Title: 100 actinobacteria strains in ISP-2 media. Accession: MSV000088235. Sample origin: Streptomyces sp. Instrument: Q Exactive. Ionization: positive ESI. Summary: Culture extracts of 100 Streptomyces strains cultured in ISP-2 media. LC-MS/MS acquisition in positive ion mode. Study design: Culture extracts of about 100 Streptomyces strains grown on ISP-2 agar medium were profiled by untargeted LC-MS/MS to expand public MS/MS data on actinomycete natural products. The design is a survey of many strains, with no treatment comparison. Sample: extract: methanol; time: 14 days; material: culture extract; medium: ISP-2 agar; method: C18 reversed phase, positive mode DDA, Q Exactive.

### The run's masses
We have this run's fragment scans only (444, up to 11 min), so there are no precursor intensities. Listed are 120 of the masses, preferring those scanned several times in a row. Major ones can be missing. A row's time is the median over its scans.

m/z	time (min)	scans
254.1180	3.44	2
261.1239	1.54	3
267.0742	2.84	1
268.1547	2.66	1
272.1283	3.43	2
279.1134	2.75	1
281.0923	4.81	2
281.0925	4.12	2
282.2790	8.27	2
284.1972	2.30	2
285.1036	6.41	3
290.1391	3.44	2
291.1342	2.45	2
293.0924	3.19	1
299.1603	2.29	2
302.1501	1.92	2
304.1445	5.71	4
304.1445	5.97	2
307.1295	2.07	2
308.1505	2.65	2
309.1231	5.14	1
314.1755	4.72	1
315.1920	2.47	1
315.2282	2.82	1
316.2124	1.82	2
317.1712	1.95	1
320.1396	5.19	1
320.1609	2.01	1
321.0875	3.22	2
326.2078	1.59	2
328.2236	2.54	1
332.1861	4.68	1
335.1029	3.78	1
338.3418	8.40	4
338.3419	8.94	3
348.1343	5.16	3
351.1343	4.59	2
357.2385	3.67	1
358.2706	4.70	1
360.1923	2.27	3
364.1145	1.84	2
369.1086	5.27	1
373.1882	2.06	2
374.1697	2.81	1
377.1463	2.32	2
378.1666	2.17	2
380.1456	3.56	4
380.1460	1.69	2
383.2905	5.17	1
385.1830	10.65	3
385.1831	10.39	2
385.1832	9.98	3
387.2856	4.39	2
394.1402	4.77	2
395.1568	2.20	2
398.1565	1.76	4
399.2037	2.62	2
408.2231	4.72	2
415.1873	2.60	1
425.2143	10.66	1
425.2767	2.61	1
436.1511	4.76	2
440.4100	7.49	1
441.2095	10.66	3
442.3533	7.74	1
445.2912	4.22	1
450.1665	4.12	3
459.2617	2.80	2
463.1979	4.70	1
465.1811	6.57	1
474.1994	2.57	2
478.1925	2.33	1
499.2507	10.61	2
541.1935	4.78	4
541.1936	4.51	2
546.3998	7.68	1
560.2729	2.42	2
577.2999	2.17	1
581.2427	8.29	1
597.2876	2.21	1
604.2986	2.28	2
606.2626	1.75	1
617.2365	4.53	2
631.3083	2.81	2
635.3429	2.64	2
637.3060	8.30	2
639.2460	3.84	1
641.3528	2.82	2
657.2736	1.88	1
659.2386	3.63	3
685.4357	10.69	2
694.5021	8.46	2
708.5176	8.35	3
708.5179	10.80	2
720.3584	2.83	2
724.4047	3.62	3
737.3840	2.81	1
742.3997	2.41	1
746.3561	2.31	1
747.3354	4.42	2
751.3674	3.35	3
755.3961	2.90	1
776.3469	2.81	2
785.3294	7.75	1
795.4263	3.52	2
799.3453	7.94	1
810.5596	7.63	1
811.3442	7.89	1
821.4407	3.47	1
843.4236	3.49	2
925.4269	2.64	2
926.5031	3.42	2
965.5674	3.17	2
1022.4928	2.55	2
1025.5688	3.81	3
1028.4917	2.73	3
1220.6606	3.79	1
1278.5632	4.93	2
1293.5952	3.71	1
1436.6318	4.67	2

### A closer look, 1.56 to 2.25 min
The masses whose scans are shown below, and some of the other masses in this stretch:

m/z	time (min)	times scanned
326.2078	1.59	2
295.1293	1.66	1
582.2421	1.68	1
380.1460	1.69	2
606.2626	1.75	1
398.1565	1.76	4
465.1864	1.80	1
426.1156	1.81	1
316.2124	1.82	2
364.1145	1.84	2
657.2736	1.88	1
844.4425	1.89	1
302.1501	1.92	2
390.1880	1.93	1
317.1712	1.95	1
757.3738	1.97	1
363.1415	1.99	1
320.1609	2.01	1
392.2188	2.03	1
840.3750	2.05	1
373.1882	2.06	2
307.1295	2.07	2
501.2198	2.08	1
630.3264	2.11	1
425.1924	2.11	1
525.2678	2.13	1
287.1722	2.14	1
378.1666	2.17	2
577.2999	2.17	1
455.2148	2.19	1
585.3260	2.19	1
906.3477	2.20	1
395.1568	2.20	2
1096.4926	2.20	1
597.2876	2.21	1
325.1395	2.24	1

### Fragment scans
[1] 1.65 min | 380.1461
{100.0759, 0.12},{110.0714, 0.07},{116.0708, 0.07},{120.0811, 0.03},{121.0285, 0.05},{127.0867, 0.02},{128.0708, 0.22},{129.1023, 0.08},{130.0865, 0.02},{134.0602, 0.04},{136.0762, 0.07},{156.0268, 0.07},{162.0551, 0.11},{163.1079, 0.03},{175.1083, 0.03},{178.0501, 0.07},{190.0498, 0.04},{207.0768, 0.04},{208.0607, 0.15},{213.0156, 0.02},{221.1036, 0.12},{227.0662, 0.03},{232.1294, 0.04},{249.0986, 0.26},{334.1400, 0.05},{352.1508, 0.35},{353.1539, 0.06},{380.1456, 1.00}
Mass differences fit CO to 352.1508, CH2O2 to 334.1400. Fragments: 352.1508 C16H22N3O6+, 128.0708 C6H10NO2+. C17H22N3O7+; most likely C17H21N3O7 as [M+H]+. No structure assigned. Confidence 0.83.
Structure candidates for C17H21N3O7 [M+H]+, most likely first: O=CN(O)CCCCC(NC(=O)C1COC(c2ccccc2O)=N1)C(=O)O (in silico), p=0.10 | something else, p=0.90

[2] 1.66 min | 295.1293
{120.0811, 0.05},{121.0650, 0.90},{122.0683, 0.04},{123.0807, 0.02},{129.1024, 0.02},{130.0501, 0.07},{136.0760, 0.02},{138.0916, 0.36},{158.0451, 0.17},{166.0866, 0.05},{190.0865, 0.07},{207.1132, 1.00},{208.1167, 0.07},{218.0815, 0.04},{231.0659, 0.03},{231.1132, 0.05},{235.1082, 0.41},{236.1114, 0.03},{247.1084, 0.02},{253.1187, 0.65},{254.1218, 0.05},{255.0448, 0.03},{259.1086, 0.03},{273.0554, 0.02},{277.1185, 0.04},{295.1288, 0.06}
Fragments: 253.1187 C12H17N2O4+, 235.1082 C12H15N2O3+, 207.1132 C11H15N2O2+, 158.0451 C6H8NO4+, 138.0916 C8H12NO+, 121.0650 C8H9O+. C14H19N2O5+; most likely C14H18N2O5 as [M+H]+. No structure assigned. Confidence 0.99.
Structure candidates for C14H18N2O5 [M+H]+, most likely first: CC(=O)NC(CC(=O)NCCc1ccc(O)cc1)C(=O)O (in silico), p=0.10 | CC(=O)NC(CC(=O)O)C(=O)NCCc1ccc(O)cc1 (in silico), p=0.03 | something else, p=0.87

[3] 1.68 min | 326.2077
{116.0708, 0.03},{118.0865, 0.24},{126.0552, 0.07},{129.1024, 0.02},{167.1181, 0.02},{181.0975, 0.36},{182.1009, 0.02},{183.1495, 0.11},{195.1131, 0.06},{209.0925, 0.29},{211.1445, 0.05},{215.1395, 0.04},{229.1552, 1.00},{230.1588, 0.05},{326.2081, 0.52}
Peaks explained: 229.1552 C11H21N2O3+, 209.0925 C10H13N2O3+, 181.0975 C9H13N2O2+, 118.0865 C5H12NO2+. C16H28N3O4+; most likely C16H27N3O4 as [M+H]+. No structure assigned. Confidence 1.00. Class: Polypeptides.
Structure candidates for C16H27N3O4 [M+H]+, most likely first: Pro-Pro-Ile, CCC(C)C(NC(=O)C1CCCN1C(=O)C1CCCN1)C(=O)O, p=0.20 | Pro-Pro-Leu, CC(C)CC(NC(=O)C1CCCN1C(=O)C1CCCN1)C(=O)O, p=0.08 | something else, p=0.72

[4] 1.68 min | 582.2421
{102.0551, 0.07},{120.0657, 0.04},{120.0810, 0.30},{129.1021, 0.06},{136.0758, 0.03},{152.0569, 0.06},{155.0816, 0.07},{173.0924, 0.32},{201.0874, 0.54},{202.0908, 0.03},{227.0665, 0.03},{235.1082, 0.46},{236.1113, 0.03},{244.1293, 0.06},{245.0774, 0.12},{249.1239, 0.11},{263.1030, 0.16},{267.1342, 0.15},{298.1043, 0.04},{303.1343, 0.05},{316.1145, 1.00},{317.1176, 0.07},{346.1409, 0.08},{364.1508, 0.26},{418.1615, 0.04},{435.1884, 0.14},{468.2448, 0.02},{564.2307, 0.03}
Low-mass fragments fit 155.0816 C7H11N2O2+, 120.0810 C8H10N+, 102.0551 C4H8NO2+. Commonly read as 120.0810 (phenylalanine immonium), though other structures fit.

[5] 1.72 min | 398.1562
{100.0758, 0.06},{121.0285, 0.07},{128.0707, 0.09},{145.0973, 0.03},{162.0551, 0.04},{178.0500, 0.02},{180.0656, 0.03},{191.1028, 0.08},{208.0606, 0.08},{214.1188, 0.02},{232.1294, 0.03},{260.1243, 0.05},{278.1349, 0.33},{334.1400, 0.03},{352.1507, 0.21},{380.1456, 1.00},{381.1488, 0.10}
Peaks explained: 380.1456 C17H22N3O7+, 352.1507 C16H22N3O6+, 278.1349 C10H20N3O6+, 128.0707 C6H10NO2+. C17H24N3O8+; most likely C17H23N3O8 as [M+H]+. No structure assigned. Confidence 0.94. Class: Carboxylic acids and derivatives.

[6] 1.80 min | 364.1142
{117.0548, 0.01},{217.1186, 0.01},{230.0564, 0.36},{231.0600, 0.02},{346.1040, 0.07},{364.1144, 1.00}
Mass differences fit H2O to 346.1040. Fragment formulas: 346.1040 C16H16N3O6+, 230.0564 C11H8N3O3+. [M+H]+ of C16H17N3O7, probably 7,8-Didemethyl-8-hydroxy-5-deazariboflavin, O=c1nc2n(CC(O)C(O)C(O)CO)c3cc(O)ccc3cc-2c(=O)[nH]1. Confidence 0.81.
Structure candidates for C16H17N3O7 [M+H]+, most likely first: 7,8-Didemethyl-8-hydroxy-5-deazariboflavin, O=c1nc2n(CC(O)C(O)C(O)CO)c3cc(O)ccc3cc-2c(=O)[nH]1, p=0.81 | something else, p=0.19

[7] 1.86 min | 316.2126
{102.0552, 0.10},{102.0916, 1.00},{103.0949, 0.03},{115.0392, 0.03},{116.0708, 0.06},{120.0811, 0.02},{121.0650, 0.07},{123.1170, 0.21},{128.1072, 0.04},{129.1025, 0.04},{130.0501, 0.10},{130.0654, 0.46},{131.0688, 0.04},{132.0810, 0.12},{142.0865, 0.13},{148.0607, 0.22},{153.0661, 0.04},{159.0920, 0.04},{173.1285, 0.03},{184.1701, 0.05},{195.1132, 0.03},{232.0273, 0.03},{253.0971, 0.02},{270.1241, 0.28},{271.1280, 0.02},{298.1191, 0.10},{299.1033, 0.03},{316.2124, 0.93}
Assigned product ions: 148.0607 C5H10NO4+, 130.0654 C9H8N+, 123.1170 C9H15+, 102.0916 C5H12NO+. Best ion formula, uncertain: C16H30NO5+. Confidence 0.84.
Structure candidates for C16H29NO5 [M+H]+, most likely first: CC1(C)CC(OC(=O)CCCC(=O)O)CC(C)(C)N1CCO (in silico), p=0.12 | something else, p=0.88

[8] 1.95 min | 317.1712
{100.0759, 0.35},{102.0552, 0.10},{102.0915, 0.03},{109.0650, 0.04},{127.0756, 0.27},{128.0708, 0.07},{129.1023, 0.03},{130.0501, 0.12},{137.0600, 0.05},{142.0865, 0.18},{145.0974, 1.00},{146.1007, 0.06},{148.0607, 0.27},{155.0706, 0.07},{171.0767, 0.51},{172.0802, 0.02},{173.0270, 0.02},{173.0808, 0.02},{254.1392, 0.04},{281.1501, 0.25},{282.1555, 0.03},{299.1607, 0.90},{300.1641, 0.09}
Fragments: 299.1607 C14H23N2O5+, 171.0767 C7H11N2O3+, 145.0974 C6H13N2O2+. C14H25N2O6+; most likely C14H24N2O6 as [M+H]+. No structure assigned. Confidence 0.95. Class: Carboxylic acids and derivatives.

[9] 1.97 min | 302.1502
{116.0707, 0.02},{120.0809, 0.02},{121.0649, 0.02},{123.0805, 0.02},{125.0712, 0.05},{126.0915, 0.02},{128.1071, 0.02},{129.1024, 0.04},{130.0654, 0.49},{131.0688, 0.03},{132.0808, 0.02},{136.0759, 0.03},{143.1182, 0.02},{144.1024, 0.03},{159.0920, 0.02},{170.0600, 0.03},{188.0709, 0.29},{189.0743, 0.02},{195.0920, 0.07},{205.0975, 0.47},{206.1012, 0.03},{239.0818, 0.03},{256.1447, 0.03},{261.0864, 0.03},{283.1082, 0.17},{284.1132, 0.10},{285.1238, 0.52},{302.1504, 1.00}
Mass differences fit NH3 to 285.1238. Fragments: 285.1238 C16H17N2O3+, 205.0975 C11H13N2O2+, 188.0709 C11H10NO2+, 130.0654 C9H8N+. [M+H]+ of C16H19N3O3; a weak lead is prolyltryptophan, O=C(O)C(Cc1c[nH]c2ccccc12)NC(=O)C1CCCN1 or something close to it. Confidence 0.57. Class: Carboxylic acids and derivatives.

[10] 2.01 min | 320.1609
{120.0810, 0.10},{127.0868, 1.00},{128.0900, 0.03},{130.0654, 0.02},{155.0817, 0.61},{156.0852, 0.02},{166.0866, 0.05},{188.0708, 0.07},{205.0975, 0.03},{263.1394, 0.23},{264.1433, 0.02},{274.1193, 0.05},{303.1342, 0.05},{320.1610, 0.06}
Fragment formulas: 263.1394 C14H19N2O3+, 188.0708 C11H10NO2+, 166.0866 C9H12NO2+, 155.0817 C7H11N2O2+, 127.0868 C6H11N2O+, 120.0810 C8H10N+. Composition C16H22N3O4+; not identified further. Confidence 1.00. Class: Polypeptides.

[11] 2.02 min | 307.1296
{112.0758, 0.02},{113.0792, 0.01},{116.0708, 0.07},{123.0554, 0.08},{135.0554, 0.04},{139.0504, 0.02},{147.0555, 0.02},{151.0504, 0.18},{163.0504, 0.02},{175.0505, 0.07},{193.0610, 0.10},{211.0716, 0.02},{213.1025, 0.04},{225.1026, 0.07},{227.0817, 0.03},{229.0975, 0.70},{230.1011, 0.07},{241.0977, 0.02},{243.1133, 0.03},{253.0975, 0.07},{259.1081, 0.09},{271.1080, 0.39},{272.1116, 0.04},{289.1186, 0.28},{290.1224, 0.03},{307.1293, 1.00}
Mass differences fit H2O to 289.1186, 2 H2O to 271.1080. Assigned ions: 289.1186 C15H17N2O4+, 271.1080 C15H15N2O3+, 229.0975 C13H13N2O2+, 151.0504 C7H7N2O2+. Best ion formula, uncertain: C15H19N2O5+. Confidence 0.65.

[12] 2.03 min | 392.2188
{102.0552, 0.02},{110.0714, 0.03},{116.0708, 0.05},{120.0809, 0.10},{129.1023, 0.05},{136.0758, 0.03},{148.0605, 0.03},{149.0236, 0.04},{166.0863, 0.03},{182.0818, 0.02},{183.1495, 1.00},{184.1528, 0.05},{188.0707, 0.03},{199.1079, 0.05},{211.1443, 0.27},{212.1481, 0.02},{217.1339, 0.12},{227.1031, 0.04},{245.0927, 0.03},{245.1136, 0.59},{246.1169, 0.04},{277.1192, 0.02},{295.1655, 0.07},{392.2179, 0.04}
Peaks explained: 245.1136 C10H17N2O5+, 183.1495 C10H19N2O+. C20H30N3O5+; most likely C20H29N3O5 as [M+H]+. No structure assigned. Confidence 0.95.

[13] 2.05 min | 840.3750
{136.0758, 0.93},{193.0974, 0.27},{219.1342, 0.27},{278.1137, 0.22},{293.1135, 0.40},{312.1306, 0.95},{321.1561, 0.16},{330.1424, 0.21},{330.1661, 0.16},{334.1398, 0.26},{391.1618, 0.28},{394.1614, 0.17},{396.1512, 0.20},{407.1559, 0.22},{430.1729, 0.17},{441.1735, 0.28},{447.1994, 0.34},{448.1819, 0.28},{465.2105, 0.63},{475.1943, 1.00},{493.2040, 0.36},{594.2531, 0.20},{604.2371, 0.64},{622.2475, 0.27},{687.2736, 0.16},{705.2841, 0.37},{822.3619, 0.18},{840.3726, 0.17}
Mass differences fit H2O to 822.3619. Low-mass fragments fit 136.0758 C8H10NO+. Commonly read as 136.0758 (tyrosine immonium), though other structures fit.

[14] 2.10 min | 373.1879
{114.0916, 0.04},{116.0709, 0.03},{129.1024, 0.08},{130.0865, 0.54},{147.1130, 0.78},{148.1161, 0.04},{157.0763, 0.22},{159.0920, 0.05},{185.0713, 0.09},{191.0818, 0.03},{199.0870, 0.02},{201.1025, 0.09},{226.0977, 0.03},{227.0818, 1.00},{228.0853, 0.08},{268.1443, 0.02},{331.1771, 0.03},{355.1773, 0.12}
Peaks explained: 227.0818 C13H11N2O2+, 157.0763 C10H9N2+, 147.1130 C6H15N2O2+, 130.0865 C6H12NO2+. C19H25N4O4+; most likely C19H24N4O4 as [M+H]+. No structure assigned. Confidence 0.98. Class: Carboxylic acids and derivatives.

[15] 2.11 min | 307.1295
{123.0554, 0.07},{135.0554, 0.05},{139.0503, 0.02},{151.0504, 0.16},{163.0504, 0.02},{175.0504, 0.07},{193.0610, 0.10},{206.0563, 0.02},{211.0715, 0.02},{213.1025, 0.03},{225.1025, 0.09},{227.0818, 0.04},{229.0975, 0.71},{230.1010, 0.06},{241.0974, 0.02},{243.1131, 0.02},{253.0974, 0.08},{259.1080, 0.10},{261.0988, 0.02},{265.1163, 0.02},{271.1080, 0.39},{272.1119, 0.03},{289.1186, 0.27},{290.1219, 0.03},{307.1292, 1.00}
Mass differences fit H2O to 289.1186, 2 H2O to 271.1080, 3 H2O to 253.0974. Best ion formula, uncertain: C15H19N2O5+. Confidence 0.65.

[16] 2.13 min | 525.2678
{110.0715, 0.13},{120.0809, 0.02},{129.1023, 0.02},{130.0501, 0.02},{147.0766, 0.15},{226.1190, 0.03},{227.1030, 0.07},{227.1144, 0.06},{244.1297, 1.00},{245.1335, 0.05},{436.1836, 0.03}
Assigned ions: 244.1297 C10H18N3O4+, 227.1144 C9H15N4O3+, 147.0766 C5H11N2O3+, 110.0715 C5H8N3+. Composition C23H37N6O8+; not identified further. Confidence 0.93. Class: Polypeptides.

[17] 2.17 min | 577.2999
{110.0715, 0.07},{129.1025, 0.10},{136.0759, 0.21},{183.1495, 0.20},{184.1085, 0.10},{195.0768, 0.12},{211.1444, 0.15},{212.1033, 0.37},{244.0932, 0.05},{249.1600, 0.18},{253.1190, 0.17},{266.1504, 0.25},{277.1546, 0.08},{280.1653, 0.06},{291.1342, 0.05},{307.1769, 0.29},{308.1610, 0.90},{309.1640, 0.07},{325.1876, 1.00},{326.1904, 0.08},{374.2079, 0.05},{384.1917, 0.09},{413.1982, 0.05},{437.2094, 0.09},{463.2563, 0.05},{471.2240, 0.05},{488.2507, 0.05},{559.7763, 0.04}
Best ion formula, uncertain: C27H41N6O8+. This scan alone may not settle the call. Confidence 0.73.

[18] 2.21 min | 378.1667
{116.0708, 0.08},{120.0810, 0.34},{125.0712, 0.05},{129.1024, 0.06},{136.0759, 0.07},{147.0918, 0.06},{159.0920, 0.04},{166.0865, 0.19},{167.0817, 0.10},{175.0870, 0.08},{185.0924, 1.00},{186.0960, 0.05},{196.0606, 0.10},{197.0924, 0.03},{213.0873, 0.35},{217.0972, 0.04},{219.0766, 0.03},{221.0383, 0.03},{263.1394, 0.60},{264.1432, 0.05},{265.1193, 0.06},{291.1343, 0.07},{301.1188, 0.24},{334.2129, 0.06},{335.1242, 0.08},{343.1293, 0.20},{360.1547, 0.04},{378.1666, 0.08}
Mass differences fit H2O + NH3 to 343.1293. Peaks explained: 263.1394 C14H19N2O3+, 213.0873 C9H13N2O4+, 185.0924 C8H13N2O3+, 120.0810 C8H10N+. [M+H]+ of C18H23N3O6; a weak lead is Asp-Pro-Phe, NC(CC(=O)O)C(=O)N1CCCC1C(=O)NC(Cc1ccccc1)C(=O)O or something close to it. Confidence 0.52. Class: Polypeptides.

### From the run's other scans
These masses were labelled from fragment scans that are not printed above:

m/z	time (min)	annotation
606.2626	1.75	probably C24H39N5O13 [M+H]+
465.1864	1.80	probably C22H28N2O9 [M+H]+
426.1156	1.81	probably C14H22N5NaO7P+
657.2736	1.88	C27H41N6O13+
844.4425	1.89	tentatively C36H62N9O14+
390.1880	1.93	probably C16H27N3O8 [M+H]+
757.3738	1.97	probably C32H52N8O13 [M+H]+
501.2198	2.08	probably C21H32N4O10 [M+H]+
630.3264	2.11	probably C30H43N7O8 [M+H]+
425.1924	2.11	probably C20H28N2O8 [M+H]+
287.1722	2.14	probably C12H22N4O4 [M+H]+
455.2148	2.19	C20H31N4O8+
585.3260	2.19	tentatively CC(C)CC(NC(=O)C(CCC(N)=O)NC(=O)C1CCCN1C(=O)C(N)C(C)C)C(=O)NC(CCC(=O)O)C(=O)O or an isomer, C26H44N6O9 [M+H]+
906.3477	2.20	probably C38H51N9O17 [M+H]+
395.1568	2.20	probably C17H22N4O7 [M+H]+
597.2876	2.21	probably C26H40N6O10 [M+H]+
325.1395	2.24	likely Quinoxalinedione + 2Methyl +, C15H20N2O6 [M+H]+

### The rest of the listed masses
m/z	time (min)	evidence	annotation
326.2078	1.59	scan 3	probably C16H27N3O4 [M+H]+
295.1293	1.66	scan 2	probably C14H18N2O5 [M+H]+
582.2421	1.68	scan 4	unassigned
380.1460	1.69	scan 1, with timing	probably [M+H-H2O]+ of the molecule that gives 398.1565 (C17H23N3O8)
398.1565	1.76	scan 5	probably C17H23N3O8 [M+H]+
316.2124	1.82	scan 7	tentatively C16H30NO5+
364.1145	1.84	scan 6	likely 7,8-Didemethyl-8-hydroxy-5-deazariboflavin, C16H17N3O7 [M+H]+
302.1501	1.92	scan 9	tentatively prolyltryptophan or an isomer, C16H19N3O3 [M+H]+
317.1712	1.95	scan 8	probably C14H24N2O6 [M+H]+
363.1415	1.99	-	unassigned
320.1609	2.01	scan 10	C16H22N3O4+
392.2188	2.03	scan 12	probably C20H29N3O5 [M+H]+
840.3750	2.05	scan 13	unassigned
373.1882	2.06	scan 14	probably C19H24N4O4 [M+H]+
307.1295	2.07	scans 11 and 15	tentatively C15H19N2O5+
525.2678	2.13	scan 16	C23H37N6O8+
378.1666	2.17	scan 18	tentatively Asp-Pro-Phe or an isomer, C18H23N3O6 [M+H]+
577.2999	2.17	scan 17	tentatively C27H41N6O8+
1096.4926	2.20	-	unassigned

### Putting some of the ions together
- At 1.76 min, 2 masses probably come from one molecule, C17H23N3O8: 398.1565 [M+H]+ and 380.1460 [M+H-H2O]+.